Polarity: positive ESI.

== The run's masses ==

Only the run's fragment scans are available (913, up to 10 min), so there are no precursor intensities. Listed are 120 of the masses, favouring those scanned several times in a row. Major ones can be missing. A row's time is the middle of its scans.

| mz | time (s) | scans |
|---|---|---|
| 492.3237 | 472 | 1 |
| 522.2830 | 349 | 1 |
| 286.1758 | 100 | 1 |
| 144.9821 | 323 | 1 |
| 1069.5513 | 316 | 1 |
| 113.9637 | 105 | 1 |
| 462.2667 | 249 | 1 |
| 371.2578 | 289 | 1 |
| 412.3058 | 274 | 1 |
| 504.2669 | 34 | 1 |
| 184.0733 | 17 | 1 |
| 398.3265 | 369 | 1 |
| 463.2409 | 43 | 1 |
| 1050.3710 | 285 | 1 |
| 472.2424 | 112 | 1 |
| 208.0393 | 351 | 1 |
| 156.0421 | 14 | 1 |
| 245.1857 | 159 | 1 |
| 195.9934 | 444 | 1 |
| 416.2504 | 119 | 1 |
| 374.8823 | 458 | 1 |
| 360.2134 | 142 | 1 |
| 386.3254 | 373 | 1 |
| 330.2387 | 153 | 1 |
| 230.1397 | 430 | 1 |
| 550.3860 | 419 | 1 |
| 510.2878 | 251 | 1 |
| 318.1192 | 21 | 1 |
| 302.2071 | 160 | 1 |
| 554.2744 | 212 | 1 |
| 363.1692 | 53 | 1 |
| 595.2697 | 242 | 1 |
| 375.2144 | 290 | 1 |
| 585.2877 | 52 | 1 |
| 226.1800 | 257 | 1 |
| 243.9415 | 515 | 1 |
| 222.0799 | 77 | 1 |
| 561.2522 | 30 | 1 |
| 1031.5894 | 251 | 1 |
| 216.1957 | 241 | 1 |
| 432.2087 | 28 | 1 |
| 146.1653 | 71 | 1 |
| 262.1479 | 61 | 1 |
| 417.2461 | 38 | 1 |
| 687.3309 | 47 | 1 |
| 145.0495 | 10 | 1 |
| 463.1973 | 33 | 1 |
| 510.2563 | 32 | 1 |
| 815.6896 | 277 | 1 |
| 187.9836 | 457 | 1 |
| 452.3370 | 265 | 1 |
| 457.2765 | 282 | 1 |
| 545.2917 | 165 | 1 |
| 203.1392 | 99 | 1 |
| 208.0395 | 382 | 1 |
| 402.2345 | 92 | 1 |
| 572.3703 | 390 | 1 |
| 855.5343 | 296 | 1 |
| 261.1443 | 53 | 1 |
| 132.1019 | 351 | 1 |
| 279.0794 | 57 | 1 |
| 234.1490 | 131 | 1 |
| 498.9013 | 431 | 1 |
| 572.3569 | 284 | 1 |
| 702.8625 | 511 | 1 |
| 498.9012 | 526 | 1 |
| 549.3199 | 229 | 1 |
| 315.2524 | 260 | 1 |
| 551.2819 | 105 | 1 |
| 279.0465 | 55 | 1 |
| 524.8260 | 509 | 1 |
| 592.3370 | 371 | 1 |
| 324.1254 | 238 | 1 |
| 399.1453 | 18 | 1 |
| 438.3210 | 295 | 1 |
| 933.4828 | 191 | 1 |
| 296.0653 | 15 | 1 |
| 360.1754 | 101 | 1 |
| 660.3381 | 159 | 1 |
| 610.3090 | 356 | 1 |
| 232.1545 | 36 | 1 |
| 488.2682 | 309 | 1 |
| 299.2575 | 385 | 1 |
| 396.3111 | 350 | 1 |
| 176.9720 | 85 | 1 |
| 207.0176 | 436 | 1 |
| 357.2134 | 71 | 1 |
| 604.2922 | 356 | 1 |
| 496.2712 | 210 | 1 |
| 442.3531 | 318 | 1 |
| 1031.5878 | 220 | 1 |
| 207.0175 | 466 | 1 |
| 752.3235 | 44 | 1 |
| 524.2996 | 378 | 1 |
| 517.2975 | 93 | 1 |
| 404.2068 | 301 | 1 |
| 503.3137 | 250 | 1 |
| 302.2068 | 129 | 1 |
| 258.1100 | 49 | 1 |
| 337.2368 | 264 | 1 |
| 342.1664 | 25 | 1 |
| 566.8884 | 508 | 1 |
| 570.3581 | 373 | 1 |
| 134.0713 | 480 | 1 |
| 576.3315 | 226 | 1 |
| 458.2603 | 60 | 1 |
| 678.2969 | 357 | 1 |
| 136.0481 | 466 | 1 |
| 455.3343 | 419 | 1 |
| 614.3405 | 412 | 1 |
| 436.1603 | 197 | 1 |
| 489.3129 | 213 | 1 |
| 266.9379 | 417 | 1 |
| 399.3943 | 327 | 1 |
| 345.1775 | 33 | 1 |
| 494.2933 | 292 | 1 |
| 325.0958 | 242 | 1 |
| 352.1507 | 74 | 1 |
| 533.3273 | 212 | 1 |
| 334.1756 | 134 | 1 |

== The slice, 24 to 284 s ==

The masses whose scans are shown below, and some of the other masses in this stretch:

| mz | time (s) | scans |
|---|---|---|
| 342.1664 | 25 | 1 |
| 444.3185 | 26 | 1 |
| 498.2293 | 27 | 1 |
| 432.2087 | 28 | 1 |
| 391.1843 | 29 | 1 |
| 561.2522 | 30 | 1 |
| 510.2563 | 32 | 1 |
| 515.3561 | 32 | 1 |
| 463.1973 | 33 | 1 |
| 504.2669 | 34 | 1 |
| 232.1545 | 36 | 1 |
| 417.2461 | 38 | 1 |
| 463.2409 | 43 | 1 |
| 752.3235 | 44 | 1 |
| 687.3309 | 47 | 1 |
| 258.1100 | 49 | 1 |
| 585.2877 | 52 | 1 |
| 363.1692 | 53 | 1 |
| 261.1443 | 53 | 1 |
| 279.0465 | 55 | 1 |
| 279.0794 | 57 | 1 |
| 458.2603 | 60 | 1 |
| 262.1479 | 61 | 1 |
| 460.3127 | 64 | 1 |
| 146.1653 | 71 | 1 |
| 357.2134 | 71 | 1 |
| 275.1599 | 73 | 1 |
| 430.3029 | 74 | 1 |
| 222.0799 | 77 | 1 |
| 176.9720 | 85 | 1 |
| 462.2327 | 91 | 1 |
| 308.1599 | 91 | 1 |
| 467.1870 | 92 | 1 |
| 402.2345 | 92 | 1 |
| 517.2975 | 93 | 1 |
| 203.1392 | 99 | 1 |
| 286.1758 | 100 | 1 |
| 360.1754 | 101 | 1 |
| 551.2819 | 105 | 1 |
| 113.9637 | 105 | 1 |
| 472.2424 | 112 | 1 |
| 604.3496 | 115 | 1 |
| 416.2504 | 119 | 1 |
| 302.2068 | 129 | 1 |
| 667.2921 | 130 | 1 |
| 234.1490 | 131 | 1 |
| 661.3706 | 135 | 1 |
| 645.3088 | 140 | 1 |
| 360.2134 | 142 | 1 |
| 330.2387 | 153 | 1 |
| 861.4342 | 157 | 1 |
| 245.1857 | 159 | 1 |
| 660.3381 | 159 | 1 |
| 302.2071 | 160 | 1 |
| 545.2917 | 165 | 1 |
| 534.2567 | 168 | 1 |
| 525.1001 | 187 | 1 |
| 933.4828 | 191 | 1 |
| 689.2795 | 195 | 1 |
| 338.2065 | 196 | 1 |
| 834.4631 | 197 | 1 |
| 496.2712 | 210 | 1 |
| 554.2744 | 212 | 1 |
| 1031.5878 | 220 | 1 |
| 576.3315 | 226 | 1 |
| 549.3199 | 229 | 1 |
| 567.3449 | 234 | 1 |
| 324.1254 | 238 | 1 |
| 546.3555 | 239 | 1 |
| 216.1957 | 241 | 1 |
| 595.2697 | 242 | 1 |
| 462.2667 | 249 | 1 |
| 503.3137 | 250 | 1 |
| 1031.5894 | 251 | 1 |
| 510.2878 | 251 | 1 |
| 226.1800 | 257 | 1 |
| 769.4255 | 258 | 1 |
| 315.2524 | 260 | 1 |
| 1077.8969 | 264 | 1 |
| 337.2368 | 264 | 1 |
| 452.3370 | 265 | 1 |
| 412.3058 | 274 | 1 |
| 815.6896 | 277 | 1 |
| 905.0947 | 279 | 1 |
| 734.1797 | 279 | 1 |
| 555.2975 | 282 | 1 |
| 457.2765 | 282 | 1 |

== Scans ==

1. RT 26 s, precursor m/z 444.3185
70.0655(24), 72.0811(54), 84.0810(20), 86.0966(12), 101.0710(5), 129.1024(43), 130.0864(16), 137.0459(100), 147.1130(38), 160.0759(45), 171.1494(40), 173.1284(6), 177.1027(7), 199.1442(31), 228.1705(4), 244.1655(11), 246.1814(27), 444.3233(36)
Ion C21H42N5O5+, likely [M+H]+ of C21H41N5O5; structure open. Class: Polypeptides.
Annotated peaks: 444.3233: C21H42N5O5+ (precursor); 246.1814: C11H24N3O3+; 244.1655: C11H22N3O3+; 228.1705: C11H22N3O2+; 199.1442: C10H19N2O2+; 177.1027: C10H13N2O+; 173.1284: C8H17N2O2+; 171.1494: C9H19N2O+; 160.0759: C10H10NO+; 147.1130: C6H15N2O2+; 137.0459: C5H5N4O+; 130.0864: C6H12NO2+; 129.1024: C6H13N2O+; 101.0710: C4H9N2O+; 86.0966: C5H12N+; 84.0810: C5H10N+; 72.0811: C4H10N+; 70.0655: C4H8N+
Ranked candidates for C21H41N5O5 [M+H]+: CC(C)C(N)C(=O)NC(C(=O)NC(C(=O)NC(CCCCN)C(=O)O)C(C)C)C(C)C (in silico), p=0.16; other, p=0.84

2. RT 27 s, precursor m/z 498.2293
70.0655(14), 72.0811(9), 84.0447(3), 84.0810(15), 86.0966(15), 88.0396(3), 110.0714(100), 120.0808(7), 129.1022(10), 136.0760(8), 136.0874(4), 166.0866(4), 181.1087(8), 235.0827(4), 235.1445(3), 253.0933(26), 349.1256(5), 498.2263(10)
Ion C20H32N7O8+, likely [M+H]+ of C20H31N7O8; structure open. Class: Polypeptides.
Annotated peaks: 498.2263: C20H32N7O8+ (precursor); 349.1256: C14H17N6O5+; 253.0933: C10H13N4O4+; 235.0827: C10H11N4O3+; 181.1087: C8H13N4O+; 136.0760: C8H10NO+; 129.1022: C6H13N2O+; 120.0808: C8H10N+; 110.0714: C5H8N3+; 86.0966: C5H12N+; 84.0810: C5H10N+; 72.0811: C4H10N+; 70.0655: C4H8N+
Ranked candidates for C20H31N7O8 [M+H]+: CCC(C)C(NC(=O)C(CC(N)=O)NC(=O)C(CC(=O)O)NC(=O)C(N)Cc1cnc[nH]1)C(=O)O (in silico), p=0.08; CC(C)CC(NC(=O)C(CC(N)=O)NC(=O)C(CC(=O)O)NC(=O)C(N)Cc1cnc[nH]1)C(=O)O (in silico), p=0.06; other, p=0.86

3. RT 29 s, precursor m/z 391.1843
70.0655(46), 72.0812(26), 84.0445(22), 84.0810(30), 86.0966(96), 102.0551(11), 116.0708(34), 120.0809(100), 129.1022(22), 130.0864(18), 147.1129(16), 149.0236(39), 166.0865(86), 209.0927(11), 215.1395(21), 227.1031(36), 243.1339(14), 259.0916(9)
Fragments with one fitting formula: 147.1129 C6H15N2O2+, 130.0864 C6H12NO2+, 129.1022 C6H13N2O+, 120.0809 C8H10N+, 116.0708 C5H10NO2+, 102.0551 C4H8NO2+, 86.0966 C5H12N+, 84.0810 C5H10N+, 84.0445 C4H6NO+, 72.0812 C4H10N+, 70.0655 C4H8N+.

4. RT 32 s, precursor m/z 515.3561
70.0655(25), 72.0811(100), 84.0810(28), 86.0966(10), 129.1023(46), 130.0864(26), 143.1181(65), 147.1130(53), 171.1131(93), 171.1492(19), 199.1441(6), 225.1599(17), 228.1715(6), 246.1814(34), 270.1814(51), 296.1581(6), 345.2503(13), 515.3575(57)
Ion C24H47N6O6+, likely [M+H]+ of C24H46N6O6; structure open. Class: Polypeptides.
Annotated peaks: 515.3575: C24H47N6O6+ (precursor); 345.2503: C16H33N4O4+; 270.1814: C13H24N3O3+; 246.1814: C11H24N3O3+; 228.1715: C11H22N3O2+; 225.1599: C12H21N2O2+; 199.1441: C10H19N2O2+; 171.1492: C9H19N2O+; 171.1131: C8H15N2O2+; 147.1130: C6H15N2O2+; 143.1181: C7H15N2O+; 130.0864: C6H12NO2+; 129.1023: C6H13N2O+; 86.0966: C5H12N+; 84.0810: C5H10N+; 72.0811: C4H10N+; 70.0655: C4H8N+
Ranked candidates for C24H46N6O6 [M+H]+: CC(N)C(=O)NC(C(=O)NC(C(=O)NC(C(=O)NC(CCCCN)C(=O)O)C(C)C)C(C)C)C(C)C (in silico), p=0.18; other, p=0.82

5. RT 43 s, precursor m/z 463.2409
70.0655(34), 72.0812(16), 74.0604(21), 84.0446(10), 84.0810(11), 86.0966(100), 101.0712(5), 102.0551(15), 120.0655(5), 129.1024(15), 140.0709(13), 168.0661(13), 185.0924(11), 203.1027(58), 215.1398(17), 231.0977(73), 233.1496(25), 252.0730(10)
Ion C19H35N4O9+, likely [M+H]+ of C19H34N4O9; structure open. Class: Polypeptides.
Annotated peaks: 233.1496: C10H21N2O4+; 231.0977: C9H15N2O5+; 215.1398: C10H19N2O3+; 203.1027: C8H15N2O4+; 185.0924: C8H13N2O3+; 168.0661: C8H10NO3+; 140.0709: C7H10NO2+; 129.1024: C6H13N2O+; 120.0655: C4H10NO3+; 102.0551: C4H8NO2+; 101.0712: C4H9N2O+; 86.0966: C5H12N+; 84.0810: C5H10N+; 84.0446: C4H6NO+; 74.0604: C3H8NO+; 72.0812: C4H10N+; 70.0655: C4H8N+
Ranked candidates for C19H34N4O9 [M+H]+: CC(C)CC(NC(=O)C(CCC(=O)O)NC(=O)C(N)C(C)O)C(=O)NC(C(=O)O)C(C)O (in silico), p=0.08; CCC(C)C(NC(=O)C(CCC(=O)O)NC(=O)C(N)C(C)O)C(=O)NC(C(=O)O)C(C)O (in silico), p=0.04; other, p=0.88

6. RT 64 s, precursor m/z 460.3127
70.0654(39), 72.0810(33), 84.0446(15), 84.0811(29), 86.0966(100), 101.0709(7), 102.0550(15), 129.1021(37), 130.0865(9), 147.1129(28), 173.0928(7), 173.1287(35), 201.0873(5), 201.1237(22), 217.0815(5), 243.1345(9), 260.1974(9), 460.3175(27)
Ion C21H42N5O6+, likely [M+H]+ of C21H41N5O6; structure open. Class: Polypeptides.
Annotated peaks: 460.3175: C21H42N5O6+ (precursor); 260.1974: C12H26N3O3+; 243.1345: C11H19N2O4+; 217.0815: C8H13N2O5+; 201.1237: C9H17N2O3+; 201.0873: C8H13N2O4+; 173.1287: C8H17N2O2+; 173.0928: C7H13N2O3+; 147.1129: C6H15N2O2+; 130.0865: C6H12NO2+; 129.1021: C6H13N2O+; 102.0550: C4H8NO2+; 101.0709: C4H9N2O+; 86.0966: C5H12N+; 84.0811: C5H10N+; 84.0446: C4H6NO+; 72.0810: C4H10N+; 70.0654: C4H8N+

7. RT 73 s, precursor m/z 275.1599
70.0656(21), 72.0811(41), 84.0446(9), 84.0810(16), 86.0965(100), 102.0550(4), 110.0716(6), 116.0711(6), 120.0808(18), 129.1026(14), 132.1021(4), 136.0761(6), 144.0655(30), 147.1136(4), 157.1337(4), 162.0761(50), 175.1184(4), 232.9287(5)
Level 3: related to the [M+H]+ ion of Leu-Glu, CC(C)CC(N)C(=O)NC(CCC(=O)O)C(=O)O, with +CH2 (+14.0157 Da). (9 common, 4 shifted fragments) So [M+H]+ of C12H22N2O5. Most simply one more CH2 (methylated form or homolog), position undetermined. The scaffold is a hypothesis.
Annotated peaks: 162.0761: C6H12NO4+; 157.1337: C8H17N2O+; 147.1136: C6H15N2O2+; 144.0655: C6H10NO3+; 136.0761: C8H10NO+; 132.1021: C6H14NO2+; 129.1026: C6H13N2O+; 116.0711: C5H10NO2+; 102.0550: C4H8NO2+; 86.0965: C5H12N+; 84.0810: C5H10N+; 84.0446: C4H6NO+; 72.0811: C4H10N+; 70.0656: C4H8N+

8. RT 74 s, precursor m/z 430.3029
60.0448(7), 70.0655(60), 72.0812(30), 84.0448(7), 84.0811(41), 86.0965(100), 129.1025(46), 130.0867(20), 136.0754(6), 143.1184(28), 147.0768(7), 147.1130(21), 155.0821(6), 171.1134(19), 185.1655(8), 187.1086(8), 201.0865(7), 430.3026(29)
Ion C20H40N5O5+, likely [M+H]+ of C20H39N5O5; structure open. Class: Polypeptides.
Annotated peaks: 430.3026: C20H40N5O5+ (precursor); 201.0865: C8H13N2O4+; 187.1086: C8H15N2O3+; 185.1655: C10H21N2O+; 171.1134: C8H15N2O2+; 155.0821: C7H11N2O2+; 147.1130: C6H15N2O2+; 147.0768: C5H11N2O3+; 143.1184: C7H15N2O+; 136.0754: C8H10NO+; 130.0867: C6H12NO2+; 129.1025: C6H13N2O+; 86.0965: C5H12N+; 84.0811: C5H10N+; 84.0448: C4H6NO+; 72.0812: C4H10N+; 70.0655: C4H8N+; 60.0448: C2H6NO+

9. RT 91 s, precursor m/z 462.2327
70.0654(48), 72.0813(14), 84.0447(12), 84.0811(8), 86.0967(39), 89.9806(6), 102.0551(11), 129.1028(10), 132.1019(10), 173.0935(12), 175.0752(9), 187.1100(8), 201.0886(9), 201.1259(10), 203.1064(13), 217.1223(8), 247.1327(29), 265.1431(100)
The ion is C21H36NO10+. Class: Prenol lipids.
Annotated peaks: 265.1431: C15H21O4+; 247.1327: C15H19O3+; 217.1223: C14H17O2+; 203.1064: C13H15O2+; 175.0752: C11H11O2+

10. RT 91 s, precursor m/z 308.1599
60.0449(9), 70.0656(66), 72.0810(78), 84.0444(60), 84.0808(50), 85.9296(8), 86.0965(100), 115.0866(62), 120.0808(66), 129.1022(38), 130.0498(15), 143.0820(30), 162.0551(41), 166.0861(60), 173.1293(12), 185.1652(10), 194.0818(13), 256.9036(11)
Ion C13H23N3NaO4+, likely [M+Na]+ of C13H23N3O4; structure open.
Annotated peaks: 194.0818: C10H12NO3+; 185.1652: C10H21N2O+; 166.0861: C9H12NO2+; 162.0551: C9H8NO2+; 143.0820: C6H11N2O2+; 130.0498: C5H8NO3+; 129.1022: C6H13N2O+; 120.0808: C8H10N+; 115.0866: C5H11N2O+; 86.0965: C5H12N+; 84.0808: C5H10N+; 84.0444: C4H6NO+; 72.0810: C4H10N+; 70.0656: C4H8N+; 60.0449: C2H6NO+

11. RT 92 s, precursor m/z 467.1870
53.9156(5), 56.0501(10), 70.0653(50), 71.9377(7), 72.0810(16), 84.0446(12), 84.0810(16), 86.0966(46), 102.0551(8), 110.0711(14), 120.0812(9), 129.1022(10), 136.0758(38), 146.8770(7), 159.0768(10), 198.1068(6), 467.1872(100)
Fragments with one fitting formula: 159.0768 C6H11N2O3+, 136.0758 C8H10NO+, 129.1022 C6H13N2O+, 120.0812 C8H10N+, 110.0711 C5H8N3+, 102.0551 C4H8NO2+, 86.0966 C5H12N+, 84.0810 C5H10N+, 84.0446 C4H6NO+, 72.0810 C4H10N+, 70.0653 C4H8N+, 56.0501 C3H6N+.

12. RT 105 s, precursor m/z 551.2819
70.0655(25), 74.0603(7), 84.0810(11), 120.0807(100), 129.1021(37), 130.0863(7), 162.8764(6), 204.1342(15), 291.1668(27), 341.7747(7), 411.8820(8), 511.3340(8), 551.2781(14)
Ion C25H39N6O8+, likely [M+H]+ of C25H38N6O8; structure open. Class: Polypeptides.
Annotated peaks: 551.2781: C25H39N6O8+ (precursor); 291.1668: C11H23N4O5+; 204.1342: C8H18N3O3+; 130.0863: C6H12NO2+; 129.1021: C6H13N2O+; 120.0807: C8H10N+; 84.0810: C5H10N+; 74.0603: C3H8NO+; 70.0655: C4H8N+
Ranked candidates for C25H38N6O8 [M+H]+: CC(=O)NC(C)C(=O)NC(Cc1ccccc1)C(=O)NC(CO)C(=O)NCC(=O)NC(CCCCN)C(=O)O (in silico), p=0.21; other, p=0.79

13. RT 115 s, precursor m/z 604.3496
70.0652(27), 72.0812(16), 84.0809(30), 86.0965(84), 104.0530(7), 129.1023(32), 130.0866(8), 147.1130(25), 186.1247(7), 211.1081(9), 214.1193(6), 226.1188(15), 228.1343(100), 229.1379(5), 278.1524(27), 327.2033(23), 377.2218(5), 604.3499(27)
Ion C26H50N7O7S+, likely [M+H]+ of C26H49N7O7S; structure open.
Annotated peaks: 604.3499: C26H50N7O7S+ (precursor); 327.2033: C15H27N4O4+; 228.1343: C10H18N3O3+; 226.1188: C10H16N3O3+; 214.1193: C9H16N3O3+; 211.1081: C10H15N2O3+; 147.1130: C6H15N2O2+; 130.0866: C6H12NO2+; 129.1023: C6H13N2O+; 104.0530: C4H10NS+; 86.0965: C5H12N+; 84.0809: C5H10N+; 72.0812: C4H10N+; 70.0652: C4H8N+

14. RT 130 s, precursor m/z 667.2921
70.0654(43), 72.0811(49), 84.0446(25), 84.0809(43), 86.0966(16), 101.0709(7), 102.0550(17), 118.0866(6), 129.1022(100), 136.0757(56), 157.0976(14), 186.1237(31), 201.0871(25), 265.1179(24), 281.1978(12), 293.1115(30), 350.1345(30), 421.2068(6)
Ion C29H43N6O12+, likely [M+H]+ of C29H42N6O12; structure open.
Annotated peaks: 350.1345: C16H20N3O6+; 281.1978: C14H25N4O2+; 265.1179: C13H17N2O4+; 201.0871: C8H13N2O4+; 186.1237: C8H16N3O2+; 157.0976: C7H13N2O2+; 136.0757: C8H10NO+; 129.1022: C6H13N2O+; 118.0866: C5H12NO2+; 102.0550: C4H8NO2+; 101.0709: C4H9N2O+; 86.0966: C5H12N+; 84.0809: C5H10N+; 84.0446: C4H6NO+; 72.0811: C4H10N+; 70.0654: C4H8N+
Ranked candidates for C29H42N6O12 [M+H]+: CC(NC(=O)C(CCC(=O)O)NC(=O)C(NC(=O)CNC(=O)C(CCC(=O)O)NC(=O)C(N)Cc1ccc(O)cc1)C(C)C)C(=O)O (in silico), p=0.18; other, p=0.82

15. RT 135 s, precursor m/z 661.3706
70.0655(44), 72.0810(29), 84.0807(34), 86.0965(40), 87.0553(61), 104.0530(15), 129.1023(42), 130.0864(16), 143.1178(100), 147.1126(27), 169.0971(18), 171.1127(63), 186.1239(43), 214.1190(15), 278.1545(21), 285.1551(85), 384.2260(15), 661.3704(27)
Ion C28H53N8O8S+, likely [M+H]+ of C28H52N8O8S; structure open. Class: Carboxylic acids and derivatives.
Annotated peaks: 661.3704: C28H53N8O8S+ (precursor); 214.1190: C9H16N3O3+; 186.1239: C8H16N3O2+; 171.1127: C8H15N2O2+; 147.1126: C6H15N2O2+; 143.1178: C7H15N2O+; 130.0864: C6H12NO2+; 129.1023: C6H13N2O+; 104.0530: C4H10NS+; 87.0553: C3H7N2O+; 86.0965: C5H12N+; 84.0807: C5H10N+; 72.0810: C4H10N+; 70.0655: C4H8N+

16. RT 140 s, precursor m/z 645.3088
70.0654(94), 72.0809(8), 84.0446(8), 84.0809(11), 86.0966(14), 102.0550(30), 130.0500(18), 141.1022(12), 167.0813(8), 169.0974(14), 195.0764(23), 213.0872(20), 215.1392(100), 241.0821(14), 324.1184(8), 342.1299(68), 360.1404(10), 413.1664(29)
Ion C27H45N6O12+, likely [M+H]+ of C27H44N6O12; structure open. Class: Polypeptides.
Annotated peaks: 360.1404: C14H22N3O8+; 342.1299: C14H20N3O7+; 324.1184: C14H18N3O6+; 241.0821: C10H13N2O5+; 215.1392: C10H19N2O3+; 213.0872: C9H13N2O4+; 195.0764: C9H11N2O3+; 169.0974: C8H13N2O2+; 167.0813: C8H11N2O2+; 141.1022: C7H13N2O+; 130.0500: C5H8NO3+; 102.0550: C4H8NO2+; 86.0966: C5H12N+; 84.0809: C5H10N+; 84.0446: C4H6NO+; 72.0809: C4H10N+; 70.0654: C4H8N+

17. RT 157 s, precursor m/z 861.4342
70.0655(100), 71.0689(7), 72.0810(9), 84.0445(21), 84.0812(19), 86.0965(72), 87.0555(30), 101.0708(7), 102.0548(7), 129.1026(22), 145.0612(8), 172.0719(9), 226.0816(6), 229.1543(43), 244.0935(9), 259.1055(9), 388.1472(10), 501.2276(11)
Fragments with one fitting formula: 172.0719 C6H10N3O3+, 145.0612 C5H9N2O3+, 129.1026 C6H13N2O+, 102.0548 C4H8NO2+, 101.0708 C4H9N2O+, 87.0555 C3H7N2O+, 86.0965 C5H12N+, 84.0812 C5H10N+, 84.0445 C4H6NO+, 72.0810 C4H10N+, 70.0655 C4H8N+.

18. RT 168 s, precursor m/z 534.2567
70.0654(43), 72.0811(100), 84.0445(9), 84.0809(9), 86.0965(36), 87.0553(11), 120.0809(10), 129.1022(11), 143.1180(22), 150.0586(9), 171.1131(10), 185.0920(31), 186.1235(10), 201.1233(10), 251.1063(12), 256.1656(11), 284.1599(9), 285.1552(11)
Ion C22H40N5O8S+, likely [M+H]+ of C22H39N5O8S; structure open. A better scan would help confirm this.
Annotated peaks: 284.1599: C13H22N3O4+; 256.1656: C12H22N3O3+; 201.1233: C9H17N2O3+; 186.1235: C8H16N3O2+; 185.0920: C8H13N2O3+; 171.1131: C8H15N2O2+; 150.0586: C5H12NO2S+; 143.1180: C7H15N2O+; 129.1022: C6H13N2O+; 120.0809: C8H10N+; 87.0553: C3H7N2O+; 86.0965: C5H12N+; 84.0809: C5H10N+; 84.0445: C4H6NO+; 72.0811: C4H10N+; 70.0654: C4H8N+

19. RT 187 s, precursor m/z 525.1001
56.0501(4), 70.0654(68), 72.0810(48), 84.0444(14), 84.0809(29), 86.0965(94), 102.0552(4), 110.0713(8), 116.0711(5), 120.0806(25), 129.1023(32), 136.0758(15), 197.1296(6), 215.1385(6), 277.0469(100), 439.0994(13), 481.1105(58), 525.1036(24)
Losses from the precursor: CO2 to 481.1105, C3H2O3 to 439.0994. Fragments with one fitting formula: 136.0758 C8H10NO+, 129.1023 C6H13N2O+, 120.0806 C8H10N+, 110.0713 C5H8N3+, 86.0965 C5H12N+, 84.0809 C5H10N+, 84.0444 C4H6NO+, 72.0810 C4H10N+, 70.0654 C4H8N+.

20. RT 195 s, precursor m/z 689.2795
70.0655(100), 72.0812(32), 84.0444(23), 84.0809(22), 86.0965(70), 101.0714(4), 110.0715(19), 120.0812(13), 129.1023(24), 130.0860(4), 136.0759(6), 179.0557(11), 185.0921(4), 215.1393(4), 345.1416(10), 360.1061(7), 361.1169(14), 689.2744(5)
Best ion formula, uncertain: C34H42N4NaO10+. Another ion of the same compound would help confirm this.
Annotated peaks: 689.2744: C34H42N4NaO10+ (precursor); 360.1061: C16H19NNaO7+; 215.1393: C10H19N2O3+; 185.0921: C8H13N2O3+; 136.0759: C8H10NO+; 130.0860: C6H12NO2+; 129.1023: C6H13N2O+; 120.0812: C8H10N+; 110.0715: C5H8N3+; 101.0714: C4H9N2O+; 86.0965: C5H12N+; 84.0809: C5H10N+; 84.0444: C4H6NO+; 72.0812: C4H10N+; 70.0655: C4H8N+

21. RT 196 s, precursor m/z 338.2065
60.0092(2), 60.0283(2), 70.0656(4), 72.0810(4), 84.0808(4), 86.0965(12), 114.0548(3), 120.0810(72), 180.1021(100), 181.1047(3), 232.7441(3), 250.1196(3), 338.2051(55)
Fragments with one fitting formula: 120.0810 C8H10N+, 86.0965 C5H12N+. Candidate ion formulas, none certain: C17H28N3O4+, score 0.36.

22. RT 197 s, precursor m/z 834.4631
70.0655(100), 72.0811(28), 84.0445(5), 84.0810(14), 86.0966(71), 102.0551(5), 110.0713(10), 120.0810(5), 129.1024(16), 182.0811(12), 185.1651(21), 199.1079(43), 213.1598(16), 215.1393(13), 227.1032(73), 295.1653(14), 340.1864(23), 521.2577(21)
Best ion formula, uncertain: C40H64N7O12+.
Annotated peaks: 340.1864: C16H26N3O5+; 295.1653: C15H23N2O4+; 215.1393: C10H19N2O3+; 213.1598: C11H21N2O2+; 199.1079: C9H15N2O3+; 185.1651: C10H21N2O+; 182.0811: C9H12NO3+; 129.1024: C6H13N2O+; 120.0810: C8H10N+; 110.0713: C5H8N3+; 102.0551: C4H8NO2+; 86.0966: C5H12N+; 84.0810: C5H10N+; 84.0445: C4H6NO+; 72.0811: C4H10N+; 70.0655: C4H8N+

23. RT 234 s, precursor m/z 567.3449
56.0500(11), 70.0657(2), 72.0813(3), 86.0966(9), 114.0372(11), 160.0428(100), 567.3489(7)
Fragments with one fitting formula: 86.0966 C5H12N+, 56.0500 C3H6N+.

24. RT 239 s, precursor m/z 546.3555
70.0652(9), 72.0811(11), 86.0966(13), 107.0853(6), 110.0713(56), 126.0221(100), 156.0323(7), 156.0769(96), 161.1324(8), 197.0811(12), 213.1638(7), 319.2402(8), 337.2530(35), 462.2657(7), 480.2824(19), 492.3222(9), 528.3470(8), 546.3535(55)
[M+H]+ of C30H47N3O6; a weak lead is His-CA, CC(CCC(=O)NC(Cc1cnc[nH]1)C(=O)O)C1CCC2C3C(O)CC4CC(O)CCC4(C)C3CC(O)C12C or something close to it. Class: Steroids and steroid derivatives.
Annotated peaks: 546.3535: C30H48N3O6+ (precursor); 492.3222: C30H42N3O3+; 337.2530: C24H33O+; 213.1638: C16H21+; 197.0811: C10H13O4+; 161.1324: C12H17+; 156.0769: C6H10N3O2+; 110.0713: C5H8N3+; 107.0853: C8H11+; 86.0966: C5H12N+; 72.0811: C4H10N+; 70.0652: C4H8N+

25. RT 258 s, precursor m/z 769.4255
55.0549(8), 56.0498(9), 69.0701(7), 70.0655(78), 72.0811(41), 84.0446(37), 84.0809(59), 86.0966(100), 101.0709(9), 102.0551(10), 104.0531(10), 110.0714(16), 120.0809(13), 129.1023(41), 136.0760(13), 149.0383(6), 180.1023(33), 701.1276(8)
Fragments with one fitting formula: 136.0760 C8H10NO+, 129.1023 C6H13N2O+, 120.0809 C8H10N+, 110.0714 C5H8N3+, 102.0551 C4H8NO2+, 101.0709 C4H9N2O+, 86.0966 C5H12N+, 84.0809 C5H10N+, 84.0446 C4H6NO+, 72.0811 C4H10N+, 70.0655 C4H8N+, 69.0701 C5H9+, 56.0498 C3H6N+, 55.0549 C4H7+.

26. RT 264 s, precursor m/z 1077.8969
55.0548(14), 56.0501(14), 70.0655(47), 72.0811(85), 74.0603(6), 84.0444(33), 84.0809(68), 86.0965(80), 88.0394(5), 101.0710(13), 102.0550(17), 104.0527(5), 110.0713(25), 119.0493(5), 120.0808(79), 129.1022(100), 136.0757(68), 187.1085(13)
Fragments with one fitting formula: 136.0757 C8H10NO+, 129.1022 C6H13N2O+, 120.0808 C8H10N+, 110.0713 C5H8N3+, 102.0550 C4H8NO2+, 101.0710 C4H9N2O+, 88.0394 C3H6NO2+, 86.0965 C5H12N+, 84.0809 C5H10N+, 84.0444 C4H6NO+, 74.0603 C3H8NO+, 72.0811 C4H10N+, 70.0655 C4H8N+, 56.0501 C3H6N+, 55.0548 C4H7+.

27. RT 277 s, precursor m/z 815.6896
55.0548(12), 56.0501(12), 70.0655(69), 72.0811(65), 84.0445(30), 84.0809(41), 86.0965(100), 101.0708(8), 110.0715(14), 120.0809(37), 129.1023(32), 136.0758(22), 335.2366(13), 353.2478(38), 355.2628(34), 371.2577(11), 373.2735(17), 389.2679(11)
Fragments with one fitting formula: 136.0758 C8H10NO+, 129.1023 C6H13N2O+, 120.0809 C8H10N+, 110.0715 C5H8N3+, 101.0708 C4H9N2O+, 86.0965 C5H12N+, 84.0809 C5H10N+, 84.0445 C4H6NO+, 72.0811 C4H10N+, 70.0655 C4H8N+, 56.0501 C3H6N+, 55.0548 C4H7+.

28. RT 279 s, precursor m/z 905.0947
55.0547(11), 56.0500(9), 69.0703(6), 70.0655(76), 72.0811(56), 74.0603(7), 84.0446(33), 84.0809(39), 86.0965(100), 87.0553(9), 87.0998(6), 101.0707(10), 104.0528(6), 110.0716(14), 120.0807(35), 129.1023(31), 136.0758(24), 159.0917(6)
Fragments with one fitting formula: 159.0917 C10H11N2+, 136.0758 C8H10NO+, 129.1023 C6H13N2O+, 120.0807 C8H10N+, 110.0716 C5H8N3+, 101.0707 C4H9N2O+, 87.0553 C3H7N2O+, 86.0965 C5H12N+, 84.0809 C5H10N+, 84.0446 C4H6NO+, 74.0603 C3H8NO+, 72.0811 C4H10N+, 70.0655 C4H8N+, 69.0703 C5H9+, 56.0500 C3H6N+, 55.0547 C4H7+.

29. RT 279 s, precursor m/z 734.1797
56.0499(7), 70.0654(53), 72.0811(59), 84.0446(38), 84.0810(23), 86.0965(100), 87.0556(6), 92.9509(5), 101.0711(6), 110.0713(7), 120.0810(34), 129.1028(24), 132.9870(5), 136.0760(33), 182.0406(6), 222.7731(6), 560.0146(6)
Fragments with one fitting formula: 136.0760 C8H10NO+, 129.1028 C6H13N2O+, 120.0810 C8H10N+, 110.0713 C5H8N3+, 101.0711 C4H9N2O+, 87.0556 C3H7N2O+, 86.0965 C5H12N+, 84.0810 C5H10N+, 84.0446 C4H6NO+, 72.0811 C4H10N+, 70.0654 C4H8N+, 56.0499 C3H6N+.

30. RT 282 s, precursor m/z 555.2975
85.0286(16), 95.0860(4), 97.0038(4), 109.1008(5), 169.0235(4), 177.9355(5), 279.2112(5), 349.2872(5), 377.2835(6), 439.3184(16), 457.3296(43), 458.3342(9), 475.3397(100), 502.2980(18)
Ion C27H48NaO8S+, likely [M+Na]+ of C27H48O8S; structure open. Class: Steroids and steroid derivatives.
Annotated peaks: 502.2980: C26H46O7S+•; 475.3397: C27H48NaO5+; 457.3296: C27H46NaO4+; 377.2835: C22H42NaOS+; 109.1008: C8H13+; 85.0286: C4H5O2+

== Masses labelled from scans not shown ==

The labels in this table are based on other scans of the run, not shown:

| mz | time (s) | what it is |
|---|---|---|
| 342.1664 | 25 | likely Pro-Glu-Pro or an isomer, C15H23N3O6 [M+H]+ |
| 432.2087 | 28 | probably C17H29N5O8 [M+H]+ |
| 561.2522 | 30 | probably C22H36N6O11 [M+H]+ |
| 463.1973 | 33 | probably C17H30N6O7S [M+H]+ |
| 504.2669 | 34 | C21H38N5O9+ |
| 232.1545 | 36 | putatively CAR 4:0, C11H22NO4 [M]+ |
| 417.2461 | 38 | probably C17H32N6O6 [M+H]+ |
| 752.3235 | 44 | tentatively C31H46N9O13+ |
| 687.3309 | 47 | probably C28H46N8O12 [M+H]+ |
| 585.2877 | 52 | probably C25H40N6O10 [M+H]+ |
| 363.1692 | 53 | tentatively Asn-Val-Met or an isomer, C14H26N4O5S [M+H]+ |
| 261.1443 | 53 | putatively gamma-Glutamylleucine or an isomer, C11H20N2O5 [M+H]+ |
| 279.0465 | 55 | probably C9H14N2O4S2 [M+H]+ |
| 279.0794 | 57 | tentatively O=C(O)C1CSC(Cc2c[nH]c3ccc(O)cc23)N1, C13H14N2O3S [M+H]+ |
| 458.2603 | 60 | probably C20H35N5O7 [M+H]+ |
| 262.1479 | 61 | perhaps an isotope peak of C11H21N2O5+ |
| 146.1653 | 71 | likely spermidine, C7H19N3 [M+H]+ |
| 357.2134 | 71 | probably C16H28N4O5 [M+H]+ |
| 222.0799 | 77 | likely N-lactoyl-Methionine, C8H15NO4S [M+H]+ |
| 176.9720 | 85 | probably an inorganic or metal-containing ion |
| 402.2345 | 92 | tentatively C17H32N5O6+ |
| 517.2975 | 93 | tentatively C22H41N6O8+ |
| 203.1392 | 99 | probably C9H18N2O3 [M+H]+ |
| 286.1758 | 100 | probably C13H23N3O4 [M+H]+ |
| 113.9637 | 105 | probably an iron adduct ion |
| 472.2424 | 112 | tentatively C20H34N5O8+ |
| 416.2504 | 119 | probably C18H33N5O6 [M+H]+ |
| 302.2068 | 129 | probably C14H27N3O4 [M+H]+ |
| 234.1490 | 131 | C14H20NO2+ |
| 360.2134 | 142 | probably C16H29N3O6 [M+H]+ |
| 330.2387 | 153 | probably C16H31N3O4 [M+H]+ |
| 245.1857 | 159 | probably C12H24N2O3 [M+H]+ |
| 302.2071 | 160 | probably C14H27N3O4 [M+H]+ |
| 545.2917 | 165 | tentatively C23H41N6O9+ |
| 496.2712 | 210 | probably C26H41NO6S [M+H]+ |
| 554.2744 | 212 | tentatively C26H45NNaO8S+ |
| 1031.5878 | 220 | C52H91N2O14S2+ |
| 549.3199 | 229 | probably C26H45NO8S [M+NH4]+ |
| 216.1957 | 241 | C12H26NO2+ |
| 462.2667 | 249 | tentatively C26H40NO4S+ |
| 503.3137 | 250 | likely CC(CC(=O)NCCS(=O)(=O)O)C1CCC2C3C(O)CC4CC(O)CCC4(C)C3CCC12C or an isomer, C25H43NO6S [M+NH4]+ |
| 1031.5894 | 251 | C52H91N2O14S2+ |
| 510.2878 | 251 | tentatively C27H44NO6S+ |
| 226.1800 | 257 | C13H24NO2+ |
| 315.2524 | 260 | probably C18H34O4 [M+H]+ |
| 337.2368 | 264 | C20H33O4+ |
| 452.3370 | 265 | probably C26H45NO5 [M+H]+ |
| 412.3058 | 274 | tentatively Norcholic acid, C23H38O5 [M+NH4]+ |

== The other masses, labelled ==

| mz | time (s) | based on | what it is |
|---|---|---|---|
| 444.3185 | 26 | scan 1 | probably C21H41N5O5 [M+H]+ |
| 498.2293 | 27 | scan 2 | probably C20H31N7O8 [M+H]+ |
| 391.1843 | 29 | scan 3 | not assigned |
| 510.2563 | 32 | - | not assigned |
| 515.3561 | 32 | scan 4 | probably C24H46N6O6 [M+H]+ |
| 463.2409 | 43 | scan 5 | probably C19H34N4O9 [M+H]+ |
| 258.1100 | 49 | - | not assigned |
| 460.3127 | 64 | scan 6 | probably C21H41N5O6 [M+H]+ |
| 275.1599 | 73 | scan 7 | probably C12H22N2O5 [M+H]+ |
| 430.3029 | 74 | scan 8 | probably C20H39N5O5 [M+H]+ |
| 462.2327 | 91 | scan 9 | C21H36NO10+ |
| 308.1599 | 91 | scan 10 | probably C13H23N3O4 [M+Na]+ |
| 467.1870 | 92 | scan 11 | not assigned |
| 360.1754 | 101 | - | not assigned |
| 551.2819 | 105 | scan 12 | probably C25H38N6O8 [M+H]+ |
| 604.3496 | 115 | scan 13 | probably C26H49N7O7S [M+H]+ |
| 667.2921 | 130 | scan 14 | probably C29H42N6O12 [M+H]+ |
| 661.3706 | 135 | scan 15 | probably C28H52N8O8S [M+H]+ |
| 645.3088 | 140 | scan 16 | probably C27H44N6O12 [M+H]+ |
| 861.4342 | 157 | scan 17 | not assigned |
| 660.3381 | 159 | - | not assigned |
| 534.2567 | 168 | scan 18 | probably C22H39N5O8S [M+H]+ |
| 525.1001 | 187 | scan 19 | not assigned |
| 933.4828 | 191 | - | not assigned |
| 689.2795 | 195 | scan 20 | tentatively C34H42N4NaO10+ |
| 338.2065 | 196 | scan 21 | not assigned |
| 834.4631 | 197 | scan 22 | tentatively C40H64N7O12+ |
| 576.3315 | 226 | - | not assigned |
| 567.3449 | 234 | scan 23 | not assigned |
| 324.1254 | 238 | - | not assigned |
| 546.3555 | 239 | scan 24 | tentatively His-CA or an isomer, C30H47N3O6 [M+H]+ |
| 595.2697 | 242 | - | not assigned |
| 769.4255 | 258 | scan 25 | not assigned |
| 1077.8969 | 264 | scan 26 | not assigned |
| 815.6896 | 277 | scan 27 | not assigned |
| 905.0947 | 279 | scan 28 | not assigned |
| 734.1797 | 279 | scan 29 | not assigned |
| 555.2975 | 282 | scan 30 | probably C27H48O8S [M+Na]+ |
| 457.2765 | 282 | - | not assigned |